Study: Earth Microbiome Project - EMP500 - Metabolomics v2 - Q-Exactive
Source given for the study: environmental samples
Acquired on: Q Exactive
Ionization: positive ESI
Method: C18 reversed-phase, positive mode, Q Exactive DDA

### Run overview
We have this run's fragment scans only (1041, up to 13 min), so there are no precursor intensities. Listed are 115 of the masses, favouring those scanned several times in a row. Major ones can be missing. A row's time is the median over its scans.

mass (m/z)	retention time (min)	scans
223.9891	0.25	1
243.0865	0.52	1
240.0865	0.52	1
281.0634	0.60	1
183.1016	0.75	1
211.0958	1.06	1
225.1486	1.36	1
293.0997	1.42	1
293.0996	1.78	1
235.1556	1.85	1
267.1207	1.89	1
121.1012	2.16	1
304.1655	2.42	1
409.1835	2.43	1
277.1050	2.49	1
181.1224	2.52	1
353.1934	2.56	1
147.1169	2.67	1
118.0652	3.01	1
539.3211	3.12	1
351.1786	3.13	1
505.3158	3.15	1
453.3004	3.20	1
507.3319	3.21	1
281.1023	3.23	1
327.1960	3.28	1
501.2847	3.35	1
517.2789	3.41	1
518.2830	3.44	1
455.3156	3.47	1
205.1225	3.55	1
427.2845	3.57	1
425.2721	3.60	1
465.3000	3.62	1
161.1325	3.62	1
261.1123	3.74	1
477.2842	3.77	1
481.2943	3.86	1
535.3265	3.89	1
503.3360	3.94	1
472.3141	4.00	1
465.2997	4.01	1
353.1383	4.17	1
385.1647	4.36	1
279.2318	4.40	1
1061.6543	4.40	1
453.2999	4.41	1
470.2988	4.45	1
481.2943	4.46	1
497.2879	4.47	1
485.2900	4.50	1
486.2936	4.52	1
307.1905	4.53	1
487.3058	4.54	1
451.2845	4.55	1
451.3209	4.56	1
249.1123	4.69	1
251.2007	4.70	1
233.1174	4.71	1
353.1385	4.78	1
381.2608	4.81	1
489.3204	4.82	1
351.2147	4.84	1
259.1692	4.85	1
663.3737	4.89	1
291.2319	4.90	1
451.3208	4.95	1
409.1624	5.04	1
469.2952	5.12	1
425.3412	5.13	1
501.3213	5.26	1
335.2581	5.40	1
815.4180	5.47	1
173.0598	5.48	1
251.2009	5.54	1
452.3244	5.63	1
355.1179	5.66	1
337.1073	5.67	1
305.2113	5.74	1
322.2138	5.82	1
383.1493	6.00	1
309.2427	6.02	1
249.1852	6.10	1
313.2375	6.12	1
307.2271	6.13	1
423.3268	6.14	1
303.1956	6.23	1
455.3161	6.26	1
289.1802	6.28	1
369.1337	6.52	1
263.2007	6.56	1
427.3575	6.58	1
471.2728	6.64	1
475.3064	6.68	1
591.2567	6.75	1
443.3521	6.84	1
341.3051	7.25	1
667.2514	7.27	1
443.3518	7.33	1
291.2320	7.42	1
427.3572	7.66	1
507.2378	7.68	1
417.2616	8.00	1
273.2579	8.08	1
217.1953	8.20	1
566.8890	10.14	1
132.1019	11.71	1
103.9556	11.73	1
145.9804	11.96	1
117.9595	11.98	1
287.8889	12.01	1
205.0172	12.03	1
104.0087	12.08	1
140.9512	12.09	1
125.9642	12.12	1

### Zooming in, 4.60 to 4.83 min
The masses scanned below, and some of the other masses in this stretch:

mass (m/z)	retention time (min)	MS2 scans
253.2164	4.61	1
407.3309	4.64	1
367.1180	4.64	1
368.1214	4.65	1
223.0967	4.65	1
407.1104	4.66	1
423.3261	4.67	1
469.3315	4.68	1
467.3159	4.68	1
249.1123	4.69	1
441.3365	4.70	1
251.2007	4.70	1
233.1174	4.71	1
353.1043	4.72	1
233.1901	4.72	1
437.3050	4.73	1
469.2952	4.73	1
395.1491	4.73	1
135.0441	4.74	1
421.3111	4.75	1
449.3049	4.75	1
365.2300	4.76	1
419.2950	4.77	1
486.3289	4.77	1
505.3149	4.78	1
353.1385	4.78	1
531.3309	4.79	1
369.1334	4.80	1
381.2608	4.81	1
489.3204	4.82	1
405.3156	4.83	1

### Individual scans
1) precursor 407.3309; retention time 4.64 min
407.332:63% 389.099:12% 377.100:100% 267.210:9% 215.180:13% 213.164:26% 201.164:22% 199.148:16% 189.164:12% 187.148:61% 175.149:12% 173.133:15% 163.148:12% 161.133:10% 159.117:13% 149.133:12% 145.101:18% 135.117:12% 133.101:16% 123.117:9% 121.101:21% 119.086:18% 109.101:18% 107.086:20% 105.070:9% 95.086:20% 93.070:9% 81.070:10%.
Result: Composition C29H43O+; not identified further. Likely class: Prenol lipids.
Annotated peaks:
  81.070 = C6H9+
  93.070 = C7H9+
  95.086 = C7H11+
  105.070 = C8H9+
  107.086 = C8H11+
  109.101 = C8H13+
  119.086 = C9H11+
  123.117 = C9H15+
  149.133 = C11H17+
  163.148 = C12H19+
  175.149 = C13H19+
  187.148 = C14H19+
  189.164 = C14H21+
  199.148 = C15H19+
  201.164 = C15H21+
  213.164 = C16H21+
  215.180 = C16H23+
  267.210 = C20H27+
  407.332 = C29H43O+ precursor

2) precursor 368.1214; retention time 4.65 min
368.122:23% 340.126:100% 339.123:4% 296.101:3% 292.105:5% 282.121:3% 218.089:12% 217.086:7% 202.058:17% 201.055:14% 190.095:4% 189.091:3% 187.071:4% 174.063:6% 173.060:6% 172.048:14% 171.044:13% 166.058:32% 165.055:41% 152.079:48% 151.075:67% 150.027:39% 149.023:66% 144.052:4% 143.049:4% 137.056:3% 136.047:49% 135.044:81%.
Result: Composition C21H19O6+; not identified further. What was isolated is the M+1 isotope of that ion.

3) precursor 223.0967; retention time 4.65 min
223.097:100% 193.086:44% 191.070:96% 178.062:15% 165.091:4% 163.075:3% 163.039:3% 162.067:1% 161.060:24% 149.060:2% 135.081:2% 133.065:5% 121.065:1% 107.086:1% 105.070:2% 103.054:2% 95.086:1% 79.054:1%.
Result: Composition C12H15O4+; not identified further.
Annotated peaks:
  133.065 = C9H9O+ loss of C3H6O3
  161.060 = C10H9O2+ loss of C2H6O2
  165.091 = C10H13O2+ loss of C2H2O2
  178.062 = C10H10O3+•
  191.070 = C11H11O3+ loss of CH4O
  193.086 = C11H13O3+ loss of CH2O
  223.097 = C12H15O4+ precursor

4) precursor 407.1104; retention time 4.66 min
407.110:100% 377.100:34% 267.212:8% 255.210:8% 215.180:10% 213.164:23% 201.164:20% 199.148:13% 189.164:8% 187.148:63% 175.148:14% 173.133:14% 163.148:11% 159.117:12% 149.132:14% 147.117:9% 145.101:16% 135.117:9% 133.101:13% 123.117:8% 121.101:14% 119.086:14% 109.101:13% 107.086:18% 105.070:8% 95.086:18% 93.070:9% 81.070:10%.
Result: Neutral losses: CH2O to 377.100. Formula candidates: C16H24O10P+ 0.89. The first would be C16H23O10P as [M+H]+. Under C16H24O10P+: assigned ions: 377.100 C15H22O9P+, 199.148 C15H19+, 189.164 C14H21+, 187.148 C14H19+, 175.148 C13H19+, 163.148 C12H19+, 149.132 C11H17+, 123.117 C9H15+, 119.086 C9H11+, 109.101 C8H13+, 107.086 C8H11+, 105.070 C8H9+, 95.086 C7H11+, 93.070 C7H9+, 81.070 C6H9+. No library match.

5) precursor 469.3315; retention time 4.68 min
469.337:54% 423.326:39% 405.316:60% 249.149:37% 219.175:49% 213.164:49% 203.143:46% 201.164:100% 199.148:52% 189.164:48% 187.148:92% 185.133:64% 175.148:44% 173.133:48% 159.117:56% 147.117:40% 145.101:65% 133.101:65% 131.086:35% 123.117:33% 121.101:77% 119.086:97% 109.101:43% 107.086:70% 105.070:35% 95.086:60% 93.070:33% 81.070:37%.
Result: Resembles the [M+H]+ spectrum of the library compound (C=C(C)C1CCC2(C(=O)O)CCC3(C)C(CCC4C5(C)CCC(=O)C(C)(C)C5C(O)CC43C)C12, m/z 471.3469); the precursor differs by -H2. (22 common, 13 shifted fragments) So [M+H]+ of C30H44O4. Likely change: two fewer hydrogens (one more ring or double bond). Treat the relationship as a lead only.
Annotated peaks:
  81.070 = C6H9+
  93.070 = C7H9+
  95.086 = C7H11+
  105.070 = C8H9+
  107.086 = C8H11+
  109.101 = C8H13+
  119.086 = C9H11+
  123.117 = C9H15+
  175.148 = C13H19+
  185.133 = C14H17+
  187.148 = C14H19+
  189.164 = C14H21+
  199.148 = C15H19+
  201.164 = C15H21+
  203.143 = C14H19O+
  213.164 = C16H21+
  219.175 = C15H23O+
  405.316 = C29H41O+ loss of CH2O2 + H2O
  469.337 = C30H45O4+ precursor

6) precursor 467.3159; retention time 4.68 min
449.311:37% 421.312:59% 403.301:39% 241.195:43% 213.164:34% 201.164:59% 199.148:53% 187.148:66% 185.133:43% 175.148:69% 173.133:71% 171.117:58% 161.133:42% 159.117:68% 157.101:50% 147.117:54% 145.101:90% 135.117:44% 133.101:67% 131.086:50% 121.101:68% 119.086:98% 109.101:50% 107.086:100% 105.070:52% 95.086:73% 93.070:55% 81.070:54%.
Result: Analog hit: enoxolone | CC1(C(=O)O)CCC2(C)CCC3(C)C(=CC(=O)C4C5(C)CCC(O)C(C)(C)C5CCC43C)C2C1 | [M+H-H2O]+ | delta +13.9793 | +O -H2. 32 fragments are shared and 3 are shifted. That gives C30H43O4+. Suggests CH2 oxidized to a carbonyl. The scaffold is a hypothesis.
Annotated peaks:
  81.070 = C6H9+
  93.070 = C7H9+
  95.086 = C7H11+
  105.070 = C8H9+
  107.086 = C8H11+
  109.101 = C8H13+
  119.086 = C9H11+
  175.148 = C13H19+
  185.133 = C14H17+
  187.148 = C14H19+
  199.148 = C15H19+
  201.164 = C15H21+
  421.312 = C29H41O2+ loss of CH2O2

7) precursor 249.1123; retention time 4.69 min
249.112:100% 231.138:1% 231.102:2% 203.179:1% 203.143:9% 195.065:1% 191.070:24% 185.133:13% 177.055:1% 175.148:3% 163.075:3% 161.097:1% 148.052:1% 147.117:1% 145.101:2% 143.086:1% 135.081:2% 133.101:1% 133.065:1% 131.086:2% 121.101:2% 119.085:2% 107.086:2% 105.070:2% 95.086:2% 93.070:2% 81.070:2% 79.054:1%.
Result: Composition C14H17O4+; not identified further.
Annotated peaks:
  79.054 = C6H7+
  81.070 = C6H9+
  93.070 = C7H9+
  95.086 = C7H11+
  105.070 = C8H9+
  107.086 = C8H11+
  119.085 = C9H11+
  133.065 = C9H9O+
  135.081 = C9H11O+
  143.086 = C11H11+
  161.097 = C11H13O+ loss of C3H4O3
  163.075 = C10H11O2+ loss of C4H6O2
  177.055 = C10H9O3+ loss of C4H8O
  191.070 = C11H11O3+ loss of C3H6O
  195.065 = C10H11O4+ loss of C4H6
  231.102 = C14H15O3+ loss of H2O
  249.112 = C14H17O4+ precursor

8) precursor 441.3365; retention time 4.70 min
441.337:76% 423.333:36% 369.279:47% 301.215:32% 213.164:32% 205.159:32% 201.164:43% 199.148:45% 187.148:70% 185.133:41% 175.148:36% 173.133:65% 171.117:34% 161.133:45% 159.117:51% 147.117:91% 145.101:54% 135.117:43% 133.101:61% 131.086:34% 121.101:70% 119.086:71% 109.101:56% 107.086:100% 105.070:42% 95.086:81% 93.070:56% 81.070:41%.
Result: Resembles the [M+H-H2O]+ spectrum of 24-oxocholesterol (LMST01010133) (CC(C)C(=O)CCC(C)C1CCC2C3CC=C4CC(O)CCC4(C)C3CCC12C, m/z 383.3308); the precursor differs by +C2H2O2. (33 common, 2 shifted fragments) That gives C29H45O3+. The scaffold is a hypothesis.
Annotated peaks:
  81.070 = C6H9+
  93.070 = C7H9+
  95.086 = C7H11+
  105.070 = C8H9+
  107.086 = C8H11+
  109.101 = C8H13+
  119.086 = C9H11+
  175.148 = C13H19+
  185.133 = C14H17+
  187.148 = C14H19+
  199.148 = C15H19+
  201.164 = C15H21+
  213.164 = C16H21+
  301.215 = C20H29O2+
  441.337 = C29H45O3+ precursor

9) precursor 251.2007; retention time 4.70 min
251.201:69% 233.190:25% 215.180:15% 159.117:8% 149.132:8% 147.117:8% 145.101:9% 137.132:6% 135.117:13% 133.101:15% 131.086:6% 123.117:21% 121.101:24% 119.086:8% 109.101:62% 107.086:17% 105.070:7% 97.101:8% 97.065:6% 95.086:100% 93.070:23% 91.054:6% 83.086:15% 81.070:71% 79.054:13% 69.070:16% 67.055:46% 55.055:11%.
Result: Composition C16H27O2+; not identified further. Likely class: Fatty Acyls.
Annotated peaks:
  55.055 = C4H7+
  67.055 = C5H7+
  69.070 = C5H9+
  79.054 = C6H7+
  81.070 = C6H9+
  83.086 = C6H11+
  91.054 = C7H7+
  93.070 = C7H9+
  95.086 = C7H11+
  97.065 = C6H9O+
  97.101 = C7H13+
  105.070 = C8H9+
  107.086 = C8H11+
  109.101 = C8H13+
  119.086 = C9H11+
  123.117 = C9H15+
  137.132 = C10H17+
  149.132 = C11H17+
  215.180 = C16H23+ loss of 2 H2O
  233.190 = C16H25O+ loss of H2O
  251.201 = C16H27O2+ precursor

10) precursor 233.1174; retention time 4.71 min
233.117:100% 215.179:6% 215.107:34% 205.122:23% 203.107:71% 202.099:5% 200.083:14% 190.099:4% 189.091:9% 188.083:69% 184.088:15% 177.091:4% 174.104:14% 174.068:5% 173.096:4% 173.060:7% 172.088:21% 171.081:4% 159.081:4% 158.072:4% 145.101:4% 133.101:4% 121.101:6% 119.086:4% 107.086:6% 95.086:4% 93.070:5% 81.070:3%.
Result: Composition C14H17O3+; not identified further.
Annotated peaks:
  81.070 = C6H9+
  93.070 = C7H9+
  95.086 = C7H11+
  107.086 = C8H11+
  119.086 = C9H11+
  159.081 = C11H11O+ loss of C3H6O2
  171.081 = C12H11O+ loss of C2H6O2
  172.088 = C12H12O+•
  173.060 = C11H9O2+ loss of C3H8O
  173.096 = C12H13O+ loss of C2H4O2
  174.104 = C12H14O+•
  177.091 = C11H13O2+ loss of C3H4O
  184.088 = C13H12O+•
  188.083 = C12H12O2+•
  189.091 = C12H13O2+ loss of C2H4O
  200.083 = C13H12O2+•
  203.107 = C13H15O2+ loss of CH2O
  205.122 = C13H17O2+ loss of CO
  215.107 = C14H15O2+ loss of H2O
  233.117 = C14H17O3+ precursor

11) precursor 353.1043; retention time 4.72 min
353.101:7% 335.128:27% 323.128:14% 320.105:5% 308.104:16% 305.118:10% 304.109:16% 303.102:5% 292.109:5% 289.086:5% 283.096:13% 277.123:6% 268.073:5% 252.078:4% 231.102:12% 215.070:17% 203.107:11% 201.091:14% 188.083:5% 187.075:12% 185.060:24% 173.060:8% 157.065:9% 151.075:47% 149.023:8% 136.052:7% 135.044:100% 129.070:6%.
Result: Probably not a sample metabolite as such: calcium adduct ion, CaC17H22O4Na+.

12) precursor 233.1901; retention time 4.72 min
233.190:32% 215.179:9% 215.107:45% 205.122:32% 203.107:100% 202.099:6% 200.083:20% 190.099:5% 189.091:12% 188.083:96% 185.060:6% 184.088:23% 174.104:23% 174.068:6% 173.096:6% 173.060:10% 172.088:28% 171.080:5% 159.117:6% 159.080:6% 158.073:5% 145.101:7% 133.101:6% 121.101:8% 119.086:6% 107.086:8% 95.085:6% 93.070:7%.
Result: Composition C16H25O+; not identified further. Some main peaks are unassigned, so the spectrum may be mixed.

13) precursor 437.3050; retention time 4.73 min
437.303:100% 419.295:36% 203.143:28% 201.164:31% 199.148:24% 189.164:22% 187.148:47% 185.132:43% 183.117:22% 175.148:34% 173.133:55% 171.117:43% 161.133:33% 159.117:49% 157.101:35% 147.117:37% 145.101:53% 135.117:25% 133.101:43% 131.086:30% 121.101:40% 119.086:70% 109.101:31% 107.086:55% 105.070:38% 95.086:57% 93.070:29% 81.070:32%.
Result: Level 3: related to the [M+H-H2O]+ ion of enoxolone, CC1(C(=O)O)CCC2(C)CCC3(C)C(=CC(=O)C4C5(C)CCC(O)C(C)(C)C5CCC43C)C2C1, with -CH4 (-16.0313 Da). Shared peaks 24, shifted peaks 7. Ion formula C29H41O3+. The scaffold is a hypothesis.
Annotated peaks:
  81.070 = C6H9+
  93.070 = C7H9+
  95.086 = C7H11+
  105.070 = C8H9+
  107.086 = C8H11+
  109.101 = C8H13+
  119.086 = C9H11+
  175.148 = C13H19+
  183.117 = C14H15+
  185.132 = C14H17+
  187.148 = C14H19+
  189.164 = C14H21+
  199.148 = C15H19+
  201.164 = C15H21+
  419.295 = C29H39O2+ loss of H2O
  437.303 = C29H41O3+ precursor

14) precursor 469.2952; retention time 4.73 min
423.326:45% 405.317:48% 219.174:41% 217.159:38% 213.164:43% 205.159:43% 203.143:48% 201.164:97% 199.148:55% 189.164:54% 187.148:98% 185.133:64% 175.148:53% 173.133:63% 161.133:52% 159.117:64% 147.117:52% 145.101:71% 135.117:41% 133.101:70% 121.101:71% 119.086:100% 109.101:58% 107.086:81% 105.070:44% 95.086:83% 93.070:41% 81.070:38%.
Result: Tentative composition C29H41O5+.
Annotated peaks:
  81.070 = C6H9+
  93.070 = C7H9+
  95.086 = C7H11+
  105.070 = C8H9+
  107.086 = C8H11+
  109.101 = C8H13+
  119.086 = C9H11+
  175.148 = C13H19+
  185.133 = C14H17+
  187.148 = C14H19+
  189.164 = C14H21+
  199.148 = C15H19+
  201.164 = C15H21+
  203.143 = C14H19O+
  205.159 = C14H21O+
  213.164 = C16H21+
  217.159 = C15H21O+
  219.174 = C15H23O+

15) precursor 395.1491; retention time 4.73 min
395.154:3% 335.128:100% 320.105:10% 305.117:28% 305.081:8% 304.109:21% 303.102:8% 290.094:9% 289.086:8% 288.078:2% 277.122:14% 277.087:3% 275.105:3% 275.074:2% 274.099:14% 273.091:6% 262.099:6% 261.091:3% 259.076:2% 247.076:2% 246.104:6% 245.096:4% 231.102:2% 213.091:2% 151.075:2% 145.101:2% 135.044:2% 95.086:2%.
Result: Composition C23H23O6+; not identified further.
Annotated peaks:
  273.091 = C19H13O2+
  274.099 = C19H14O2+•
  277.122 = C19H17O2+
  289.086 = C19H13O3+
  303.102 = C20H15O3+ loss of C3H8O3
  304.109 = C20H16O3+•
  305.081 = C19H13O4+ loss of C4H10O2
  305.117 = C20H17O3+ loss of C3H6O3
  335.128 = C21H19O4+ loss of C2H4O2

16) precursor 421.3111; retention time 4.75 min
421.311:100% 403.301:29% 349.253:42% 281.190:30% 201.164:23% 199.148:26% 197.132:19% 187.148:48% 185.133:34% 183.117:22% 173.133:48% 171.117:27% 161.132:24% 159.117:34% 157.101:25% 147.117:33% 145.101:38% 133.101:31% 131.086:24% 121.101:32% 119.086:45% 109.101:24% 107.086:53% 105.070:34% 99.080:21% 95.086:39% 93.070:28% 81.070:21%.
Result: Composition C29H41O2+; not identified further.
Annotated peaks:
  81.070 = C6H9+
  93.070 = C7H9+
  95.086 = C7H11+
  99.080 = C6H11O+
  105.070 = C8H9+
  107.086 = C8H11+
  109.101 = C8H13+
  119.086 = C9H11+
  183.117 = C14H15+
  185.133 = C14H17+
  187.148 = C14H19+
  197.132 = C15H17+
  199.148 = C15H19+
  201.164 = C15H21+
  281.190 = C20H25O+
  349.253 = C25H33O+ loss of C4H8O
  421.311 = C29H41O2+ precursor

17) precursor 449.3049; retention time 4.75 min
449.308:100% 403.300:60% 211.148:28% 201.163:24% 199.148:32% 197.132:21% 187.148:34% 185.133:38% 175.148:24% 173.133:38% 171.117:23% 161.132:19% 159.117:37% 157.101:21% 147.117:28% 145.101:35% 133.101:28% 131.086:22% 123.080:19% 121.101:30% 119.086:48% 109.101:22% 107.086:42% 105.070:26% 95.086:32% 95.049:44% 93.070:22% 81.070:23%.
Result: Composition C30H41O3+; not identified further.
Annotated peaks:
  81.070 = C6H9+
  93.070 = C7H9+
  95.049 = C6H7O+
  95.086 = C7H11+
  105.070 = C8H9+
  107.086 = C8H11+
  109.101 = C8H13+
  119.086 = C9H11+
  123.080 = C8H11O+
  175.148 = C13H19+
  185.133 = C14H17+
  187.148 = C14H19+
  197.132 = C15H17+
  199.148 = C15H19+
  201.163 = C15H21+
  211.148 = C16H19+
  403.300 = C29H39O+ loss of CH2O2
  449.308 = C30H41O3+ precursor

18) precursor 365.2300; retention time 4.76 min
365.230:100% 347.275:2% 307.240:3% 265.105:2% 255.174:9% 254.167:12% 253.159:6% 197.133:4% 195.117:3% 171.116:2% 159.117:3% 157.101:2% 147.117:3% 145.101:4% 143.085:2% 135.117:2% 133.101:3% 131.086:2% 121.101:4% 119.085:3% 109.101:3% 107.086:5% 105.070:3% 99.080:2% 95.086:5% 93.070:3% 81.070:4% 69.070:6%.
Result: Tentative composition C19H34NaO5+. This ion alone may not settle the call.
Annotated peaks:
  69.070 = C5H9+
  81.070 = C6H9+
  93.070 = C7H9+
  95.086 = C7H11+
  99.080 = C6H11O+
  105.070 = C8H9+
  107.086 = C8H11+
  109.101 = C8H13+
  119.085 = C9H11+
  143.085 = C11H11+
  195.117 = C15H15+
  197.133 = C15H17+
  255.174 = C18H23O+
  265.105 = C12H18NaO5+
  365.230 = C19H34NaO5+ precursor

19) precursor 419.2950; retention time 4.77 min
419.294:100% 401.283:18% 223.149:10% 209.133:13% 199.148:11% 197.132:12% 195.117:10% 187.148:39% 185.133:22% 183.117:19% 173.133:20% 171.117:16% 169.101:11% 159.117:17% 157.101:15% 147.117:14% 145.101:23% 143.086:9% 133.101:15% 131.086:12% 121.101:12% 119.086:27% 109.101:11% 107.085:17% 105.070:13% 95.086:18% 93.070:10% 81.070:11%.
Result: Composition C29H39O2+; not identified further.
Annotated peaks:
  81.070 = C6H9+
  93.070 = C7H9+
  95.086 = C7H11+
  105.070 = C8H9+
  107.085 = C8H11+
  109.101 = C8H13+
  119.086 = C9H11+
  143.086 = C11H11+
  169.101 = C13H13+
  183.117 = C14H15+
  185.133 = C14H17+
  187.148 = C14H19+
  195.117 = C15H15+
  197.132 = C15H17+
  199.148 = C15H19+
  209.133 = C16H17+
  223.149 = C17H19+
  401.283 = C29H37O+ loss of H2O
  419.294 = C29H39O2+ precursor

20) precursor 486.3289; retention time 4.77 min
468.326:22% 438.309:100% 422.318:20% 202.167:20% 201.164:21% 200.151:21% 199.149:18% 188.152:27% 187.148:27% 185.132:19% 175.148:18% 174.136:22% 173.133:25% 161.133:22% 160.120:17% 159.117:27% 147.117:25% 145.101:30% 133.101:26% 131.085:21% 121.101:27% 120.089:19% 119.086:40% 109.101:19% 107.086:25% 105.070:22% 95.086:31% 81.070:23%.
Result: C30H45O5+; most likely C30H44O5 as [M+H]+. No structure assigned. Likely class: Prenol lipids. What was isolated is the M+1 isotope of that ion.

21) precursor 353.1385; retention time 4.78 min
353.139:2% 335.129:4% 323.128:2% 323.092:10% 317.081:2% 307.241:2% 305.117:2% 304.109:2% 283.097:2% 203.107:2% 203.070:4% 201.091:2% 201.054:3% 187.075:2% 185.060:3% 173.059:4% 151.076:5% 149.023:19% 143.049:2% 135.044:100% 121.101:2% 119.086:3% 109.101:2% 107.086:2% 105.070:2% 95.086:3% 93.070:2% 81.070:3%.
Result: Composition C21H21O5+; not identified further.
Annotated peaks:
  135.044 = C8H7O2+
  149.023 = C8H5O3+
  151.076 = C9H11O2+
  203.070 = C12H11O3+
  323.092 = C19H15O5+ loss of C2H6
  353.139 = C21H21O5+ precursor

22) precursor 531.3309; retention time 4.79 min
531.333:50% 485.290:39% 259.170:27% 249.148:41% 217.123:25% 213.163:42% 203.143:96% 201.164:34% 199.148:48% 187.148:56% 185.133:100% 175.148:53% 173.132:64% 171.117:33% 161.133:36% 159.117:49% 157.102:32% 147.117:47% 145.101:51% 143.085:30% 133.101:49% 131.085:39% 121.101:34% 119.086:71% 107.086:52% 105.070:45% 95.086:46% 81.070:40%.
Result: Level 3: related to the [M+H]+ ion of Bridgesigenin A, CC1(CO)CC2C3=CCC4C5(C)CCC(O)C(C)(C)C5CCC4(C)C3(C)C3CC2(CC1O)C(=O)O3, with +CO2 (+43.9898 Da). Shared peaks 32, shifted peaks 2. Formula C31H46O7, [M+H]+. The formula is firmer than the structure.
Annotated peaks:
  105.070 = C8H9+
  107.086 = C8H11+
  119.086 = C9H11+
  143.085 = C11H11+
  175.148 = C13H19+
  185.133 = C14H17+
  187.148 = C14H19+
  199.148 = C15H19+
  201.164 = C15H21+
  203.143 = C14H19O+
  213.163 = C16H21+
  217.123 = C14H17O2+
  249.148 = C15H21O3+
  531.333 = C31H47O7+ precursor

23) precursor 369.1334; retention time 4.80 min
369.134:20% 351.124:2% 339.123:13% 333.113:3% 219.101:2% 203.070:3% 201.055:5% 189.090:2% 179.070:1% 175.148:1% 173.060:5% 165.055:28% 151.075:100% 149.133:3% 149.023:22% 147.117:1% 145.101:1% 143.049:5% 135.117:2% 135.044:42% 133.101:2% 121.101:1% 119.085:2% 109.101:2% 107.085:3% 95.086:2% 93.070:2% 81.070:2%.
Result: Composition C21H21O6+; not identified further.
Annotated peaks:
  135.044 = C8H7O2+
  143.049 = C10H7O+
  149.023 = C8H5O3+
  151.075 = C9H11O2+
  165.055 = C9H9O3+
  173.060 = C11H9O2+
  201.055 = C12H9O3+
  339.123 = C20H19O5+ loss of CH2O
  369.134 = C21H21O6+ precursor

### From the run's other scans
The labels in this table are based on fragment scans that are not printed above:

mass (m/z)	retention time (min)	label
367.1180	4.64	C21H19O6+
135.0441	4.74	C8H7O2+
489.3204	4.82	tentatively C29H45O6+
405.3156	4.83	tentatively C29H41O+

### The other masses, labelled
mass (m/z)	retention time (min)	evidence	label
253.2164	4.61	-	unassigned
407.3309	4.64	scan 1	C29H43O+
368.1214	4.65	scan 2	perhaps an isotope peak of C21H19O6+
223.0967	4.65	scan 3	C12H15O4+
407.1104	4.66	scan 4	unassigned
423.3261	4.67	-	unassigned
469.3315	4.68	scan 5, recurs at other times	probably C30H44O4 [M+H]+ (perhaps background, or a peak's tail)
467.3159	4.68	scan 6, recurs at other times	C30H43O4+ (perhaps background, or a peak's tail)
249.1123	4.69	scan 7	C14H17O4+
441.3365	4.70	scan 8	C29H45O3+
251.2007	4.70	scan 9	C16H27O2+
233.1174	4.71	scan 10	C14H17O3+
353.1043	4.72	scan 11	probably a calcium adduct ion
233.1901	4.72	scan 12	probably C16H25O+ (the spectrum may be mixed)
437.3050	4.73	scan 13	C29H41O3+
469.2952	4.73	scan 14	tentatively C29H41O5+
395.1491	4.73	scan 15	C23H23O6+
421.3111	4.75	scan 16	C29H41O2+
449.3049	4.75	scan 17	C30H41O3+
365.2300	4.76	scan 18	tentatively C19H34NaO5+
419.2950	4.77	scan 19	C29H39O2+
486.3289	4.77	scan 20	perhaps an isotope peak of C30H45O5+
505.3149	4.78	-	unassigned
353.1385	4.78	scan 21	C21H21O5+
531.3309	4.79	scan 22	probably C31H46O7 [M+H]+
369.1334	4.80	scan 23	C21H21O6+
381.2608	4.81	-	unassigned